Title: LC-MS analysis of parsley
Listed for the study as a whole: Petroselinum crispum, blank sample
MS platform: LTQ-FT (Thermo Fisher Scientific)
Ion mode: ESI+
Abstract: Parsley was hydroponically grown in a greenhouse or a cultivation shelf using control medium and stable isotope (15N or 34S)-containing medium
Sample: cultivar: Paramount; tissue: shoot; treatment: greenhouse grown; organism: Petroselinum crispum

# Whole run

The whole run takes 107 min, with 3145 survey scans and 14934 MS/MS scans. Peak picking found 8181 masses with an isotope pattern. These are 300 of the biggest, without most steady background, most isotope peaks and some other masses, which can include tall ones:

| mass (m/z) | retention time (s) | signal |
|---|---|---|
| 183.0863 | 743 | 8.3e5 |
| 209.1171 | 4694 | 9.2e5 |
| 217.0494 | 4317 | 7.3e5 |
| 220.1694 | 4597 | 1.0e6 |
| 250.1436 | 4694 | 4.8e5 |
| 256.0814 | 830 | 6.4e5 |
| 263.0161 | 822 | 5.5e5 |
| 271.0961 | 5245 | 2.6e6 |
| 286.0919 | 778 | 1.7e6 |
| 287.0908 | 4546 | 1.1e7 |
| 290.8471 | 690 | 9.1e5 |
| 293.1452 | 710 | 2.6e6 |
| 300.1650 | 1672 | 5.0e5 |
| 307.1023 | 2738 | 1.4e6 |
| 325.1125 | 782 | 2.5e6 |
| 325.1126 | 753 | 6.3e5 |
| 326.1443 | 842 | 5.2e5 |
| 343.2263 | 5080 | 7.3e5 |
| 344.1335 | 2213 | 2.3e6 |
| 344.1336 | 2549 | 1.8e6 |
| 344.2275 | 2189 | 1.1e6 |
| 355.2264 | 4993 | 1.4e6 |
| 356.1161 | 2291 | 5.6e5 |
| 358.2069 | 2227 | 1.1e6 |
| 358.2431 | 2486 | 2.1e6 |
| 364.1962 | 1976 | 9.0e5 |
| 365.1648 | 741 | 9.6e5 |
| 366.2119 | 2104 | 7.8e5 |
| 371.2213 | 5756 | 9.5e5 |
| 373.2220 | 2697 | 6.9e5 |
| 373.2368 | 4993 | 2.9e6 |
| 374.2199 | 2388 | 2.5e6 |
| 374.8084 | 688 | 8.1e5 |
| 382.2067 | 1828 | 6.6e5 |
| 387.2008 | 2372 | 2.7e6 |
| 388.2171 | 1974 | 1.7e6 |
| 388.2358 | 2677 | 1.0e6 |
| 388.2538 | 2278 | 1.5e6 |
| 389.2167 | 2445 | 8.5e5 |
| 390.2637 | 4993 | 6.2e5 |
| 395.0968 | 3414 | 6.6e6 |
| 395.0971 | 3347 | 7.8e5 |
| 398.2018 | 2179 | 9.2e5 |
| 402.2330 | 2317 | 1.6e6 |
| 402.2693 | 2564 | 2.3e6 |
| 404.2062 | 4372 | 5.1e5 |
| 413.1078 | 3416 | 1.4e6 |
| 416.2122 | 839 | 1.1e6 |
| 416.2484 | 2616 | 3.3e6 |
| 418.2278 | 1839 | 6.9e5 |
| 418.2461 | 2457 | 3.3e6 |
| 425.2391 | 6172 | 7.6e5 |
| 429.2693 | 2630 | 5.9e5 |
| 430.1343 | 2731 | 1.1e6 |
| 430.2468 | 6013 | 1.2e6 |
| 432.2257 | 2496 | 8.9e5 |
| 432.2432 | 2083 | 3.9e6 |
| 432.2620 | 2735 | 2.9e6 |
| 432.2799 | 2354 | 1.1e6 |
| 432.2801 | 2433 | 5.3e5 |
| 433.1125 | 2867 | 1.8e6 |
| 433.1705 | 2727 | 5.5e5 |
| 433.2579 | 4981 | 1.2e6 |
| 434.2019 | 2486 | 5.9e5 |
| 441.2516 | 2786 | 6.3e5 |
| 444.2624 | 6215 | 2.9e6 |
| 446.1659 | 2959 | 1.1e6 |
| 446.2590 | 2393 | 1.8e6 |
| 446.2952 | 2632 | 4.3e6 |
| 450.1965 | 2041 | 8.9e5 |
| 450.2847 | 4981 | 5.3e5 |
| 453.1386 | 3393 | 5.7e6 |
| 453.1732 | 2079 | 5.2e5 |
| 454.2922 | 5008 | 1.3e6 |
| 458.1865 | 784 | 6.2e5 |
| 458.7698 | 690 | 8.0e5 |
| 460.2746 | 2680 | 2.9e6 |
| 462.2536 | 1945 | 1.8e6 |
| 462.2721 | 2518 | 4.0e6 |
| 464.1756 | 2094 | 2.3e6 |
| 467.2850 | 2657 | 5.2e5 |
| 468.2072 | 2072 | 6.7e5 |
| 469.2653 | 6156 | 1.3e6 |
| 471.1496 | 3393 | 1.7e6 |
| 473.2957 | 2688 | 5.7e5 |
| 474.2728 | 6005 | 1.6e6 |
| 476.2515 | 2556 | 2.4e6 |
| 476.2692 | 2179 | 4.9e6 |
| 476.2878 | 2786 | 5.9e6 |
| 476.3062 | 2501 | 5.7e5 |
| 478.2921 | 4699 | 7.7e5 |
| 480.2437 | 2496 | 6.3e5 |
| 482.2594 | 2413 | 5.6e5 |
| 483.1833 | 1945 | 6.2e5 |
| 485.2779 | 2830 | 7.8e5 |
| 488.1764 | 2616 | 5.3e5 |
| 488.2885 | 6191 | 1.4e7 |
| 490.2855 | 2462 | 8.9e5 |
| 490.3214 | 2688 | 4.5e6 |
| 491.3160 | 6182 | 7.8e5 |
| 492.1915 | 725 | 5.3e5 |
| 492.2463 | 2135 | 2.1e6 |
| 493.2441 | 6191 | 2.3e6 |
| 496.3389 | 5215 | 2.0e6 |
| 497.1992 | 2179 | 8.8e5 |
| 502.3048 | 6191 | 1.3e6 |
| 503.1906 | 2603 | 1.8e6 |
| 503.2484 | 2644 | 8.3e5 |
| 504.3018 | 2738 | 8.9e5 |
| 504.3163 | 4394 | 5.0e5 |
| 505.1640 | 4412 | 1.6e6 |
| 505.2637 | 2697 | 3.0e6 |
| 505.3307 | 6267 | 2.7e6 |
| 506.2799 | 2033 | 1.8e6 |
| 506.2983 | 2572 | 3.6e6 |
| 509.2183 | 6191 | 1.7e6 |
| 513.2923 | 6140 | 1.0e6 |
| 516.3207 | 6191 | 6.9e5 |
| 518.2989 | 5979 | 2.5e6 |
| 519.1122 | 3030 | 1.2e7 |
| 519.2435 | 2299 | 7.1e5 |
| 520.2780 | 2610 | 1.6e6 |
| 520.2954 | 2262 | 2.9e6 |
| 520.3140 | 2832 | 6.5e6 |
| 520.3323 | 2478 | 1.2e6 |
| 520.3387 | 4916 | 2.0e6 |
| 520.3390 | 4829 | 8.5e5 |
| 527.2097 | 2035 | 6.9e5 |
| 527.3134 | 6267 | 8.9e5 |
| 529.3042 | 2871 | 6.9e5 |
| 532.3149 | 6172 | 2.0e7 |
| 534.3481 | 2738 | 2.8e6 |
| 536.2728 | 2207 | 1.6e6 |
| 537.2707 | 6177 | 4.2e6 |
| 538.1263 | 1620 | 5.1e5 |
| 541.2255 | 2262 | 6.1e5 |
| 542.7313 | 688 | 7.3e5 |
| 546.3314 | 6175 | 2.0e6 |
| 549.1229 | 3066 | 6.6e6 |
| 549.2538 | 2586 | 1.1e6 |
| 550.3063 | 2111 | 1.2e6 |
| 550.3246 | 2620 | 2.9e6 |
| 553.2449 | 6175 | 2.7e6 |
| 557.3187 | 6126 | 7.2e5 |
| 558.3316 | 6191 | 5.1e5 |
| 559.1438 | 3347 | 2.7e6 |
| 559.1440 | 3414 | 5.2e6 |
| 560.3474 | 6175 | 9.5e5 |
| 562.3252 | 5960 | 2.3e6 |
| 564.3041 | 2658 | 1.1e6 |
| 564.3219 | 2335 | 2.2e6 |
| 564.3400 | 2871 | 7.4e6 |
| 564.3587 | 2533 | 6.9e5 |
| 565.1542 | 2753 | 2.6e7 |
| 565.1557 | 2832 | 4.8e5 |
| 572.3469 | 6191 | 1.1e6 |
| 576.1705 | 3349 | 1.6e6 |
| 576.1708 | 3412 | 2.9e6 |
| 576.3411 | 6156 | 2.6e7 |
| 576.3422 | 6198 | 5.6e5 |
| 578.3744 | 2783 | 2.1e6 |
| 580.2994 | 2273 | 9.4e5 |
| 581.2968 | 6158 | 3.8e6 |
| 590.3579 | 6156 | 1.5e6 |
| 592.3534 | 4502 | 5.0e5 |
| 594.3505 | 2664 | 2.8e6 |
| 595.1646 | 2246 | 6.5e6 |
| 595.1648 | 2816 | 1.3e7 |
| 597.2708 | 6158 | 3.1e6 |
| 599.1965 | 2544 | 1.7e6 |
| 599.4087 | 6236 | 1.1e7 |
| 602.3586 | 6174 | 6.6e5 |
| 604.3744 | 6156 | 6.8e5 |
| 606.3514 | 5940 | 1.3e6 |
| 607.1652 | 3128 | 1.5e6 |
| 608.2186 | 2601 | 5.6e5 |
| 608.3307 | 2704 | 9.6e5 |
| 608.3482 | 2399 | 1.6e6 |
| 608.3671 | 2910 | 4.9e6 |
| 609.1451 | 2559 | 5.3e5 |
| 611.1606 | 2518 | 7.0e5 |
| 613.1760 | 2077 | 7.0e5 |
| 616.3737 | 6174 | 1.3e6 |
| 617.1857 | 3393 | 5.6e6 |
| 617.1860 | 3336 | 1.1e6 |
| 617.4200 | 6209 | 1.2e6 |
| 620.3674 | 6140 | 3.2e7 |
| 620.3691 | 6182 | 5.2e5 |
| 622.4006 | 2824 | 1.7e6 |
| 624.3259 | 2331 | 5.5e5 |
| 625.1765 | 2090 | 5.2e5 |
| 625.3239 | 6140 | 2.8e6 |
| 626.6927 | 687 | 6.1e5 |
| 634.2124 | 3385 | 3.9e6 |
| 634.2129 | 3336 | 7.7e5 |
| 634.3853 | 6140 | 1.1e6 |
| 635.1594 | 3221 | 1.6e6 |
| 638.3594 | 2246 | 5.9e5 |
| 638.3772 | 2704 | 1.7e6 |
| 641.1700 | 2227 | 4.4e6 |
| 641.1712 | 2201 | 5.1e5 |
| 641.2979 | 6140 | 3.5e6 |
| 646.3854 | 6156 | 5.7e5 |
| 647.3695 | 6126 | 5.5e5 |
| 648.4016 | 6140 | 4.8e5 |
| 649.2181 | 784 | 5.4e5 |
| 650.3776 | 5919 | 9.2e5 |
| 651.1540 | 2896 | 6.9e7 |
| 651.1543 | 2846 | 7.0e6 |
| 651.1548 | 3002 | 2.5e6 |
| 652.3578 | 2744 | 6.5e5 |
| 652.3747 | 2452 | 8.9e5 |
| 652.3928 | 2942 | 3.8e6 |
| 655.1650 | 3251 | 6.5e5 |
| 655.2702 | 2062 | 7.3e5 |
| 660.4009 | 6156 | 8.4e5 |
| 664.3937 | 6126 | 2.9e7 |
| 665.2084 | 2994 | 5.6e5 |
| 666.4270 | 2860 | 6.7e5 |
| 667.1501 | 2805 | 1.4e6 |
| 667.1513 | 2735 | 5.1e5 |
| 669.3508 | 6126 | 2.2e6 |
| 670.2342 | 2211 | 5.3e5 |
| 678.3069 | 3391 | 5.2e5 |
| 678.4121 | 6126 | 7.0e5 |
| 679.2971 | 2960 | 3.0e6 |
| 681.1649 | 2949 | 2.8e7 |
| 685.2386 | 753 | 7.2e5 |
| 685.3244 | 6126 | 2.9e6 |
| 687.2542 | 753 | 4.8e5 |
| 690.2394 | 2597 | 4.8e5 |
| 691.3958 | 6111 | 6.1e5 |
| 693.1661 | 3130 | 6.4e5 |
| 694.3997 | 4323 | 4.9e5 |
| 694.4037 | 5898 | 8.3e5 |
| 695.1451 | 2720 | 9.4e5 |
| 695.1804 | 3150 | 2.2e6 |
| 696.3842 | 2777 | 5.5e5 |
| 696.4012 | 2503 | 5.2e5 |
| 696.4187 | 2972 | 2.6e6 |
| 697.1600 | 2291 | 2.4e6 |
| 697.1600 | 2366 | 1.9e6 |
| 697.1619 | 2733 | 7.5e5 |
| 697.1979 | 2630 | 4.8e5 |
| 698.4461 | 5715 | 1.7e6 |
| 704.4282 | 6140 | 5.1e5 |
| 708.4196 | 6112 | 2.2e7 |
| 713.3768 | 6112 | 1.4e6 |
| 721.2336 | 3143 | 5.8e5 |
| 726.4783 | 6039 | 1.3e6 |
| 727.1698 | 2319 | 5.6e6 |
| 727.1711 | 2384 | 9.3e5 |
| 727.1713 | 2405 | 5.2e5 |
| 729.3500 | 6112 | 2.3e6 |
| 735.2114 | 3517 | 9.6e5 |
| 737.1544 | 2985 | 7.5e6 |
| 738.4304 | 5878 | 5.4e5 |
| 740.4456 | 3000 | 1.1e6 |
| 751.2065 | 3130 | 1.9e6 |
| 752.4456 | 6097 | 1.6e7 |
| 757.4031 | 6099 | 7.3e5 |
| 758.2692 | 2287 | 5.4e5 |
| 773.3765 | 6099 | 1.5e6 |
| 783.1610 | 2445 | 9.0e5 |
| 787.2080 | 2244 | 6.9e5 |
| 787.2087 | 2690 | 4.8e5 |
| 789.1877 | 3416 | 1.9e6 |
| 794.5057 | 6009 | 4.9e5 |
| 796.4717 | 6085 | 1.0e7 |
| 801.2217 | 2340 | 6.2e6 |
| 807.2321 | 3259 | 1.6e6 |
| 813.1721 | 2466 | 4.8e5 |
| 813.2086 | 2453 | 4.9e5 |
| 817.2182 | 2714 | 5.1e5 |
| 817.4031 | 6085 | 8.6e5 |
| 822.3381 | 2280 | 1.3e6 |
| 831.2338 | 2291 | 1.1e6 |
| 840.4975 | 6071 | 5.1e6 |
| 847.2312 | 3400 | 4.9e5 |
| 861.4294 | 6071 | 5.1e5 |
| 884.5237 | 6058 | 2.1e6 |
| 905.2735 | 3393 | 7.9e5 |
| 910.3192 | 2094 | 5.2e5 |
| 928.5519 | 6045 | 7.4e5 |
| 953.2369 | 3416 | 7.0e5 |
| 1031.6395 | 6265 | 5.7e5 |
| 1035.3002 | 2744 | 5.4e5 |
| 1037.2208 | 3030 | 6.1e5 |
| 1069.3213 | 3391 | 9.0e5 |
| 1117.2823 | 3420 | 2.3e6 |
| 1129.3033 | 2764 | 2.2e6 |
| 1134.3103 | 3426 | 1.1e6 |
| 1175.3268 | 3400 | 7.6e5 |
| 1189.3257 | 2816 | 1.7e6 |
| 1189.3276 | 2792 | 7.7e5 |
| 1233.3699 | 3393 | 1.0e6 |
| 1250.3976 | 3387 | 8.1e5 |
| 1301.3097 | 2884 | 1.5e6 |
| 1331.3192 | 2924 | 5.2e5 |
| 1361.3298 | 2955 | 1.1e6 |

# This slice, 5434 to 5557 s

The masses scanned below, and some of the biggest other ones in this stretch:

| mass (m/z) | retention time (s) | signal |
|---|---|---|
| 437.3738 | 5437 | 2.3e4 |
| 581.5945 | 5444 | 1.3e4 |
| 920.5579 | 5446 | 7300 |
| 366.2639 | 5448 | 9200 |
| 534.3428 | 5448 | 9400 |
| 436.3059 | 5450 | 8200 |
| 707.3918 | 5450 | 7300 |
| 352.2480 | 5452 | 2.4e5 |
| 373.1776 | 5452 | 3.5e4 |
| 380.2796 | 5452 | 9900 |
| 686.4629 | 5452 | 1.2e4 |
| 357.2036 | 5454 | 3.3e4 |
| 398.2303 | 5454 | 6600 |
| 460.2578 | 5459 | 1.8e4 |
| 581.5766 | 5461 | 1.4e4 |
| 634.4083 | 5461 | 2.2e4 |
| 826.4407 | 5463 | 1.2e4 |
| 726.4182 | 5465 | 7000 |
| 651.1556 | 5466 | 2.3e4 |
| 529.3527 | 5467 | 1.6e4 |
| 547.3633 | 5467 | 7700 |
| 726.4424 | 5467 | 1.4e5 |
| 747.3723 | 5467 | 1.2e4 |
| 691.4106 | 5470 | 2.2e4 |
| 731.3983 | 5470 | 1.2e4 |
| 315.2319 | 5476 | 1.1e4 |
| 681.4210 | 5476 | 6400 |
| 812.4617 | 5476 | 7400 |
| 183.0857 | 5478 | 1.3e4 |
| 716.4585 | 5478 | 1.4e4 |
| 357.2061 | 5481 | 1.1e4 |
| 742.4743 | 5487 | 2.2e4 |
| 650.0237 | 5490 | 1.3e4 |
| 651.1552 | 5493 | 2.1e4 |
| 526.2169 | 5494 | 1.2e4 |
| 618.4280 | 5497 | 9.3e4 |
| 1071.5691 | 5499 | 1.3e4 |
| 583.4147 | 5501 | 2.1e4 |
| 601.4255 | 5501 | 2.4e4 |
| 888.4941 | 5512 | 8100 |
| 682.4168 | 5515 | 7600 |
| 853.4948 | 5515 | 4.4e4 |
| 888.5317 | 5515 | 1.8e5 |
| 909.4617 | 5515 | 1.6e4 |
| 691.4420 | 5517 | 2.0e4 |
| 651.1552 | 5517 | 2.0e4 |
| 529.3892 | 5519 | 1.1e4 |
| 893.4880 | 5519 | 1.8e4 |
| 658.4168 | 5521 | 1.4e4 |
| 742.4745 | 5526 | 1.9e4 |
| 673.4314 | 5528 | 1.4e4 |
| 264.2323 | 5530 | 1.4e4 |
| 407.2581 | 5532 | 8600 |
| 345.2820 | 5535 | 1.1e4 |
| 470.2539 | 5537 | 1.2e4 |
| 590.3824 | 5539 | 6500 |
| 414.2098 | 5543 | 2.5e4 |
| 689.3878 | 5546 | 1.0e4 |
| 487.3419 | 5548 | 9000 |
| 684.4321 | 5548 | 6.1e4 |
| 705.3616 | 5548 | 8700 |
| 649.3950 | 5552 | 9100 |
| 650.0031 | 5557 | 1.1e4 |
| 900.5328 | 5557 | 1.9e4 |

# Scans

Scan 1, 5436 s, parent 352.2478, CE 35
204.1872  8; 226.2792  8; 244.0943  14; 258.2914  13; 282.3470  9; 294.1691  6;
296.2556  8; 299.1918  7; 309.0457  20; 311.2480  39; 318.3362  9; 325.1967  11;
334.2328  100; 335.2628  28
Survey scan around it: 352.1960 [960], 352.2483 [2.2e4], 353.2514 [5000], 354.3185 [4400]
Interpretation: Best ion formula, uncertain: C20H34NO4+.

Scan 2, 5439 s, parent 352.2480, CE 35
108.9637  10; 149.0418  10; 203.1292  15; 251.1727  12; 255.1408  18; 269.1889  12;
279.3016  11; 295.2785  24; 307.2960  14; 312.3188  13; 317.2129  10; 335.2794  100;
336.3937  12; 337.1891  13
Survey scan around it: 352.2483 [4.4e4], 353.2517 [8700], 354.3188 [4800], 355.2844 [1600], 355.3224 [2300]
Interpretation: Best ion formula, uncertain: C20H34NO4+. Some main peaks are unassigned, so the spectrum may be mixed.

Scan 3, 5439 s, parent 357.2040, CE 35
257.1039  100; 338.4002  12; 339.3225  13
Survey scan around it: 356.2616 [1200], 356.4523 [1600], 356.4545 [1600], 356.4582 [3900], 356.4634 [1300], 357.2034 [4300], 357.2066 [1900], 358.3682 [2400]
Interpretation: Elutes with scan 1, and together they fit one molecule, C20H30O4, as [M+NH4]+ there and [M+Na]+ here. So this ion is probably C20H30NaO4+.

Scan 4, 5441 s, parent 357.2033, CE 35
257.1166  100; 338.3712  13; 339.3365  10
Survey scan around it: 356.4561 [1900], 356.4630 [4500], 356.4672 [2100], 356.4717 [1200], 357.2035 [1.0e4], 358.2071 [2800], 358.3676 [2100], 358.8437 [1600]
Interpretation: Appears at about the same time as scan 1, and together they fit one molecule, C20H30O4, as [M+NH4]+ there and [M+Na]+ here. So this ion is probably C20H30NaO4+.

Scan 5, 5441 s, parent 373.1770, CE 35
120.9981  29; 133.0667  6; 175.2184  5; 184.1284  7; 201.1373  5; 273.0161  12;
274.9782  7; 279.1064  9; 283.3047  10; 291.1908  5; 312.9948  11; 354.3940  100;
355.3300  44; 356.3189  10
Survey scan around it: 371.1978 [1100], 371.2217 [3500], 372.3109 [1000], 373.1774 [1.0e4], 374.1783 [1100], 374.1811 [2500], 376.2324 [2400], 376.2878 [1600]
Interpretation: Elutes with scan 1, and the two masses fit one molecule, C20H30O4, as [M+NH4]+ there and [M+K]+ here. So this ion is probably C20H30KO4+.

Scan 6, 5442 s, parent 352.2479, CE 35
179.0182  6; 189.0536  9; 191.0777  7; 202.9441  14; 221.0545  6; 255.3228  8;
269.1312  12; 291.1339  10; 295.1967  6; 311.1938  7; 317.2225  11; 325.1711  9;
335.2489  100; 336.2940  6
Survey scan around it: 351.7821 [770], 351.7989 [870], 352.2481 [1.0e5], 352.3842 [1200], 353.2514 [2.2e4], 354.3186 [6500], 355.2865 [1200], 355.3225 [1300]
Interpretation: Best ion formula, uncertain: C20H34NO4+. Some main peaks are unassigned, so the spectrum may be mixed.

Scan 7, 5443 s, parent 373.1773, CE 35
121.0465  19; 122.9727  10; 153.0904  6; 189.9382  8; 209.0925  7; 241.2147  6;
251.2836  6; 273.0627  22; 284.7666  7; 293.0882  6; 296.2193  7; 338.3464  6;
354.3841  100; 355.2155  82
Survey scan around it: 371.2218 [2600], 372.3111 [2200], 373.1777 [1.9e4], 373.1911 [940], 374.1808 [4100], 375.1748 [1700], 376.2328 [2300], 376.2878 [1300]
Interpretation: Comes out with scan 1, and together they fit one molecule, C20H30O4, as [M+NH4]+ there and [M+K]+ here. The ion is then C20H30KO4+.

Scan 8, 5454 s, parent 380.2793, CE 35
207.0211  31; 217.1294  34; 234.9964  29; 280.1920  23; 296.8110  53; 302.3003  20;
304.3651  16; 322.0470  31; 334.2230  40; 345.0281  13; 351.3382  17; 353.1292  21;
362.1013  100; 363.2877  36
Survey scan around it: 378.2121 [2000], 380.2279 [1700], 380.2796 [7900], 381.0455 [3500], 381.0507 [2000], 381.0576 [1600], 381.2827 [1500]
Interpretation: Best ion formula, uncertain: C22H38NO4+. Some main peaks are unassigned, so the spectrum may be mixed. The spectrum may be mixed.

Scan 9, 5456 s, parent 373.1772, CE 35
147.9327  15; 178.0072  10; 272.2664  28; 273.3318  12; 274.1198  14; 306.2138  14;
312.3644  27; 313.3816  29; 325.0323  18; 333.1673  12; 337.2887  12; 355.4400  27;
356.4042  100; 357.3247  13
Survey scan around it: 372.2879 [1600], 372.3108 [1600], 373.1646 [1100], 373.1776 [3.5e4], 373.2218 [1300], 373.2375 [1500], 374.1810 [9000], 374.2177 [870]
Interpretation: This mass peaks at the same time as that of scan 1, and together they fit one molecule, C20H30O4, as [M+NH4]+ there and [M+K]+ here. So this ion is probably C20H30KO4+.

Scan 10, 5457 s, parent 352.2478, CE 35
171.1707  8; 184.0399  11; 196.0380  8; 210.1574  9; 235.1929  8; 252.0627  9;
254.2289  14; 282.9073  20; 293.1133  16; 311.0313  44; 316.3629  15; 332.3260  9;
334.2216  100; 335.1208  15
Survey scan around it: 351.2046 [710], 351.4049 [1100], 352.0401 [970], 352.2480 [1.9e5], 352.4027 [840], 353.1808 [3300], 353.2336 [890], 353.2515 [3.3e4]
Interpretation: Best ion formula, uncertain: C20H34NO4+. Some main peaks are unassigned, so the spectrum may be mixed.

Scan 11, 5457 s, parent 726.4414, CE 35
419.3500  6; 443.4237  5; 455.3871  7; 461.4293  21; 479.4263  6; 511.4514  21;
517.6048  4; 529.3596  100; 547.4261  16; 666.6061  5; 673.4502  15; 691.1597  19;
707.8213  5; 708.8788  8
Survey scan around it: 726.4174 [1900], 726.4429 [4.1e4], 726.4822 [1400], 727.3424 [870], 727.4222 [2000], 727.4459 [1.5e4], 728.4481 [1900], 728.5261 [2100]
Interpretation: Best ion formula, uncertain: C38H64NO12+.
Peak formulas, by exact mass: 443.4237 = C31H55O+; 455.3871 = C31H51O2+; 479.4263 = C34H55O+; 511.4514 = C35H59O2+; 529.3596 = C25H53O11+

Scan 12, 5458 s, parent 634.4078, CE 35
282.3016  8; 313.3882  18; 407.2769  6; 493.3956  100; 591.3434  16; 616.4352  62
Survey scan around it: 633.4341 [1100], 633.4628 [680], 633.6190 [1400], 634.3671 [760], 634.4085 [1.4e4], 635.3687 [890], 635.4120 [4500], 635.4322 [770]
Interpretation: Best ion formula, uncertain: C32H61NO9P+.

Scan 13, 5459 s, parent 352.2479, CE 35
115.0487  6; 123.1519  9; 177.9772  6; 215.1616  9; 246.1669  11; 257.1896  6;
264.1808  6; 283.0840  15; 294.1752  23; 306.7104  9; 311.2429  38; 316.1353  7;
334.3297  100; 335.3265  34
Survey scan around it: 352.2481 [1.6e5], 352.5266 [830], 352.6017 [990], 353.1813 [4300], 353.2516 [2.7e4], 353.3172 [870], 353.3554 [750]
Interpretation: Best ion formula, uncertain: C20H34NO4+. Some main peaks are unassigned, so the spectrum may be mixed.

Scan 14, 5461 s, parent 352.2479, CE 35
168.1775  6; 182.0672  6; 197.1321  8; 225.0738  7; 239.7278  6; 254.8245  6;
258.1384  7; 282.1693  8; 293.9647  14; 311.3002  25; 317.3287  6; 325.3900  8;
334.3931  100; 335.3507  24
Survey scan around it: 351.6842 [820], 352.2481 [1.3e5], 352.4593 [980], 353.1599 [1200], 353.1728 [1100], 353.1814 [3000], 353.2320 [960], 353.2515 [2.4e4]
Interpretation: Best ion formula, uncertain: C20H34NO4+. A better scan would help confirm this. Some main peaks are unassigned, so the spectrum may be mixed.

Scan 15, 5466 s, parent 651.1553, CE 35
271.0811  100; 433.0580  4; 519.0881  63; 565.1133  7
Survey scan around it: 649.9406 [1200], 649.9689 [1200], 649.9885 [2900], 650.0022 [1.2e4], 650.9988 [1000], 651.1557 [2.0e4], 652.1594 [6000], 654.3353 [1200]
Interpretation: Ion formula C29H31O17+; adduct and structure open. A better scan would help confirm this.
Peak formulas, by exact mass: 271.0811 = C12H15O7+

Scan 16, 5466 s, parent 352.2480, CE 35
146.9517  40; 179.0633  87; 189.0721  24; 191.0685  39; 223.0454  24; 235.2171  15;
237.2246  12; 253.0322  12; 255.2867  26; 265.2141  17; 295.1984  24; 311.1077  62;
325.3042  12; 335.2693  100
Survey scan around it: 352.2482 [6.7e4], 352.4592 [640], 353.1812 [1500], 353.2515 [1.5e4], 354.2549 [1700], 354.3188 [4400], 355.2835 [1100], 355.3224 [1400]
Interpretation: Best ion formula, uncertain: C20H34NO4+. Some main peaks are unassigned, so the spectrum may be mixed.

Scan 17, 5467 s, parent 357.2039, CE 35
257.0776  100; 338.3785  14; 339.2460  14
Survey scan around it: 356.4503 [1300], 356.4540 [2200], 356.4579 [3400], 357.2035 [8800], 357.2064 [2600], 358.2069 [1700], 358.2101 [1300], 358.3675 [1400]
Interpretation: This mass peaks at the same time as that of scan 1, and the two masses fit one molecule, C20H30O4, as [M+NH4]+ there and [M+Na]+ here. So this ion is probably C20H30NaO4+.
Peak formulas, by exact mass: 257.0776 = C13H14NaO4+

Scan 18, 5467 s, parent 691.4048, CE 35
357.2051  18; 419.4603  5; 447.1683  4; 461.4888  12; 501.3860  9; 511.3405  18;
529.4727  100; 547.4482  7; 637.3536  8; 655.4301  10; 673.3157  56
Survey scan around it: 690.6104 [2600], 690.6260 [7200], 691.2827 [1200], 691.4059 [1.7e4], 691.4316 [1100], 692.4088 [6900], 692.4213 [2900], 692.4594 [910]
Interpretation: Losses from the precursor: HCl to 655.4301, C6H12O6 to 511.3405. Formula: undetermined. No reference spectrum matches.

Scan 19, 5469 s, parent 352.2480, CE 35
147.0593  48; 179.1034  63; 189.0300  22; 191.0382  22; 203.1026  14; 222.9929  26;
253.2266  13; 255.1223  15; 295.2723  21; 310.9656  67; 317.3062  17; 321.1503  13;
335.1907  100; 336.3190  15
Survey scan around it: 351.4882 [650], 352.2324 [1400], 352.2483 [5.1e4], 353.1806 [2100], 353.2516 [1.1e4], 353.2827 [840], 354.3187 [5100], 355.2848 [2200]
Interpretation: Best ion formula, uncertain: C20H34NO4+. Some main peaks are unassigned, so the spectrum may be mixed.

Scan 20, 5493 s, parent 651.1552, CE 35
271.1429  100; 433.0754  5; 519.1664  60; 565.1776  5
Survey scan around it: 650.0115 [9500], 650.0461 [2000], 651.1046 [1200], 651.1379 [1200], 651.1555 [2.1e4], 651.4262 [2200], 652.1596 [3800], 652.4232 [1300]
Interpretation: Ranked ion formulas (unconfirmed): C21H37N2O17P2+ 0.19. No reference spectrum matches.

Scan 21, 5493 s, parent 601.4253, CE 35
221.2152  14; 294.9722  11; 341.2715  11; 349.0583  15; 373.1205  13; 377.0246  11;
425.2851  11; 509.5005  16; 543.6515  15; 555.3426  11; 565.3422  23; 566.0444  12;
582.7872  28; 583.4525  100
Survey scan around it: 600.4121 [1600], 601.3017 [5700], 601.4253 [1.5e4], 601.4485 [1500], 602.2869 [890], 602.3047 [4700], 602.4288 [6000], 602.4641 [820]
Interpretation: Best ion formula, uncertain: C40H57O4+. A better scan would help confirm this. Some main peaks are unassigned, so the spectrum may be mixed.

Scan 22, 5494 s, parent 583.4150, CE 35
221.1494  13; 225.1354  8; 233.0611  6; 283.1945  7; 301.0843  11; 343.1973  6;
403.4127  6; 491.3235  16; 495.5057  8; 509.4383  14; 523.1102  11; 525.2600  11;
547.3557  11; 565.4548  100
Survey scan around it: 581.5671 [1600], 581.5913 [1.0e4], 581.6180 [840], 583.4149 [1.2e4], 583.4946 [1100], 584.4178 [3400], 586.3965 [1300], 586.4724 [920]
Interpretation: Best ion formula, uncertain: C40H55O3+. This ion alone may not settle the call. Some main peaks are unassigned, so the spectrum may be mixed.

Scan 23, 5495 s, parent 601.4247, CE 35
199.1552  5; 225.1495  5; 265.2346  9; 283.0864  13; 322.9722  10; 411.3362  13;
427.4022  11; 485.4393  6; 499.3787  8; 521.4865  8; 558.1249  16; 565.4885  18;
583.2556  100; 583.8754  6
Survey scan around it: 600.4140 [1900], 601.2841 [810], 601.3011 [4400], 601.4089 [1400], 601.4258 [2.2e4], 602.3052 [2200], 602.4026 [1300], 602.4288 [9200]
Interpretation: Best ion formula, uncertain: C40H57O4+. A better scan would help confirm this. Some main peaks are unassigned, so the spectrum may be mixed.

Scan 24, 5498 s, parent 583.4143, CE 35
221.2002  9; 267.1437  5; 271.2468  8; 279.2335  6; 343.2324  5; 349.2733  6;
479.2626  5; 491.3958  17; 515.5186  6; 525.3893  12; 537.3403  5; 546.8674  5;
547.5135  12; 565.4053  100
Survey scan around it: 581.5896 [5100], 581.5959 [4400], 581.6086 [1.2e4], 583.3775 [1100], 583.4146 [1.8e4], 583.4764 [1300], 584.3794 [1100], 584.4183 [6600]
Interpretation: Best ion formula, uncertain: C40H55O3+. This ion alone may not settle the call.
Peak formulas, by exact mass: 349.2733 = C22H37O3+; 565.4053 = C40H53O2+ loss of H2O

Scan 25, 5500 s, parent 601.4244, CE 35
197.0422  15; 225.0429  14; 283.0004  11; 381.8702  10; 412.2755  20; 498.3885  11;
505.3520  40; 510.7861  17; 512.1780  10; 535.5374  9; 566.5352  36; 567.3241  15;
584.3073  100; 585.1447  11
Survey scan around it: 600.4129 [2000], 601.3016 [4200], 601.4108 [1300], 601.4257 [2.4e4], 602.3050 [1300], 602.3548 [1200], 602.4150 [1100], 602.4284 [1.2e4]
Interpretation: Best ion formula, uncertain: C40H57O4+. A better scan would help confirm this. Some main peaks are unassigned, so the spectrum may be mixed.

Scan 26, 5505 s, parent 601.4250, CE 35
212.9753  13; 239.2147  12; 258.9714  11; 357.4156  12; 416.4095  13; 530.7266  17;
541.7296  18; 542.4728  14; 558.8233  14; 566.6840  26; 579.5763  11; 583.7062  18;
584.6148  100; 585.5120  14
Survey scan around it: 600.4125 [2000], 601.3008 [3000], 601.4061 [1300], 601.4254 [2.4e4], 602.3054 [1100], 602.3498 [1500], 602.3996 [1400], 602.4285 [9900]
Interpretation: Best ion formula, uncertain: C40H57O4+. A better scan would help confirm this. Some main peaks are unassigned, so the spectrum may be mixed.

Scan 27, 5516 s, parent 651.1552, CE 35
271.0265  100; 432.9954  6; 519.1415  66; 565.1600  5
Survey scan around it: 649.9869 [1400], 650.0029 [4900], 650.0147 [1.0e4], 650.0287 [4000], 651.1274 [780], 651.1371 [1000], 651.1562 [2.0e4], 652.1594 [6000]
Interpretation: Ion formula C29H31O17+; adduct and structure open. A better scan would help confirm this. Some main peaks are unassigned, so the spectrum may be mixed.

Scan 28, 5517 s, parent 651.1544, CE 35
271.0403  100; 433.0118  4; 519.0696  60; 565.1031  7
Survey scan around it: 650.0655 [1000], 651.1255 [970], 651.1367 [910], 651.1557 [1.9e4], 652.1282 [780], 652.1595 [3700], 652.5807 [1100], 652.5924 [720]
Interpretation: Ion formula C29H31O17+; adduct and structure open. A better scan would help confirm this.

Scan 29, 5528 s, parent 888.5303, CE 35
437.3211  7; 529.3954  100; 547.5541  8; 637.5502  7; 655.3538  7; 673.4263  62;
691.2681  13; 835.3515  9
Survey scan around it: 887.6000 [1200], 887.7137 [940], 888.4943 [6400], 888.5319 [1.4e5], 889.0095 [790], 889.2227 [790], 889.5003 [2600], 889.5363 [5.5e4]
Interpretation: Best ion formula, uncertain: C45H78NO16+.
Peak formulas, by exact mass: 437.3211 = C33H41+; 655.3538 = C30H55O15+

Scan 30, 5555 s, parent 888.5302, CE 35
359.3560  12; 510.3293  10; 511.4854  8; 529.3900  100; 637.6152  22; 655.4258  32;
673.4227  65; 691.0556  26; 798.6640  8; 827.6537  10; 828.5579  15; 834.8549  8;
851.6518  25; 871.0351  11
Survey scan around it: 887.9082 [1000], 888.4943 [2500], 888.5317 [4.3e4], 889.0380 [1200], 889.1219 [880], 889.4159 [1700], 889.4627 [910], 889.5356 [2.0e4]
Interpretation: Best ion formula, uncertain: C45H78NO16+.
Peak formulas, by exact mass: 359.3560 = C25H45N+•; 510.3293 = C24H48NO10+; 511.4854 = C36H63O+; 529.3900 = C33H53O5+; 655.4258 = C32H63O13+

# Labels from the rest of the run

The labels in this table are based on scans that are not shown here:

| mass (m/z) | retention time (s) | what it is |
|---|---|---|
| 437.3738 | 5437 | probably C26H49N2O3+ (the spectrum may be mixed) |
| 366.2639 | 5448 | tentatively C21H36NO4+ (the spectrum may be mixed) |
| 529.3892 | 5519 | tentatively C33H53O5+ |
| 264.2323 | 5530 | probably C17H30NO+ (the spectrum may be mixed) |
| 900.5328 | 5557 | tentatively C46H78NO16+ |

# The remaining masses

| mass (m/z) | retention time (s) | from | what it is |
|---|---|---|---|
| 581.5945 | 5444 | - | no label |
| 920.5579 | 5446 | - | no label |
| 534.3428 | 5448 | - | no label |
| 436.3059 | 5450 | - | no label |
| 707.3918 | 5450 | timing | probably [2M+K]+ of the molecule that gives 352.2480 (tentatively C20H30O4) |
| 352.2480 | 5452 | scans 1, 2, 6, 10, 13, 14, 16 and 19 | tentatively C20H34NO4+, which with 357.2036, 373.1776, 686.4629 and 707.3918 fits [M+NH4]+ of C20H30O4 |
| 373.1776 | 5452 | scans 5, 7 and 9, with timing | probably [M+K]+ of the molecule that gives 352.2480 (tentatively C20H30O4) |
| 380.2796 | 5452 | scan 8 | tentatively C22H38NO4+ (the spectrum may be mixed) |
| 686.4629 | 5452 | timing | probably [2M+NH4]+ of the molecule that gives 352.2480 (tentatively C20H30O4) |
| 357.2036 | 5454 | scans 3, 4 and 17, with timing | probably [M+Na]+ of the molecule that gives 352.2480 (tentatively C20H30O4) |
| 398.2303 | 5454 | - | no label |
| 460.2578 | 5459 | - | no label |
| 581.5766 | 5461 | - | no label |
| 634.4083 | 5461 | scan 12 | tentatively C32H61NO9P+ |
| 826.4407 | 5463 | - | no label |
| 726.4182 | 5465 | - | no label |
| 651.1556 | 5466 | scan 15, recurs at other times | probably C29H31O17+ (perhaps background, or a peak's tail) |
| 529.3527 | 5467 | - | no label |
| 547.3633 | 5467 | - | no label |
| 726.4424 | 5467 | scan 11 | tentatively C38H64NO12+, which with 731.3983 and 747.3723 fits [M+NH4]+ of C38H60O12 |
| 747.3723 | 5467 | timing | probably [M+K]+ of the molecule that gives 726.4424 (tentatively C38H60O12) |
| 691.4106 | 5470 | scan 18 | no label |
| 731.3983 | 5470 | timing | probably [M+Na]+ of the molecule that gives 726.4424 (tentatively C38H60O12) |
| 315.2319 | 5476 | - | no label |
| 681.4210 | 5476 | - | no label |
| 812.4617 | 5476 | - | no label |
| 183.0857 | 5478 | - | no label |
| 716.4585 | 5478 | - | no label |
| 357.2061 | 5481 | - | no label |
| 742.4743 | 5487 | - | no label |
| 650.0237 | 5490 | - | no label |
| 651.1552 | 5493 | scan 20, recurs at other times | no label (perhaps background, or a peak's tail) |
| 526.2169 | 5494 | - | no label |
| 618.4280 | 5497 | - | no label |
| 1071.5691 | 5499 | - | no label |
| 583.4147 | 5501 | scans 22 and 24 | tentatively C40H55O3+ (the spectrum may be mixed) |
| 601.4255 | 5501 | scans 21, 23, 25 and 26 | tentatively C40H57O4+ (the spectrum may be mixed) |
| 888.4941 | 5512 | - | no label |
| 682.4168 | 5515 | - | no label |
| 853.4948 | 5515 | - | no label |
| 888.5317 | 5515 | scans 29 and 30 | tentatively C45H78NO16+ |
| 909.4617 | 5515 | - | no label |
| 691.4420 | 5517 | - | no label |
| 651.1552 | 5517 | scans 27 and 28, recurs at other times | probably C29H31O17+ (the spectrum may be mixed) (perhaps background, or a peak's tail) |
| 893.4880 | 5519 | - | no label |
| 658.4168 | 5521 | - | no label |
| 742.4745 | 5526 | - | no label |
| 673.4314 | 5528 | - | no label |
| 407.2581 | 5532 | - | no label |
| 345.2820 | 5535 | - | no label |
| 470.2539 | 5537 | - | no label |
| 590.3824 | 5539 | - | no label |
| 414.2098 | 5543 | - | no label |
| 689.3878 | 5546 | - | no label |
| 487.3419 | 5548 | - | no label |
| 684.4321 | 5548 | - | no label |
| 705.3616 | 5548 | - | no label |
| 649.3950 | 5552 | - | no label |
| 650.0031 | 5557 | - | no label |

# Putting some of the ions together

- At 5452 s, 5 masses probably come from one molecule, C20H30O4: 352.2480 [M+NH4]+, 357.2036 [M+Na]+, 373.1776 [M+K]+, 686.4629 [2M+NH4]+ and 707.3918 [2M+K]+.
- At 5467 s, 3 masses probably come from one molecule, C38H60O12: 726.4424 [M+NH4]+, 731.3983 [M+Na]+ and 747.3723 [M+K]+.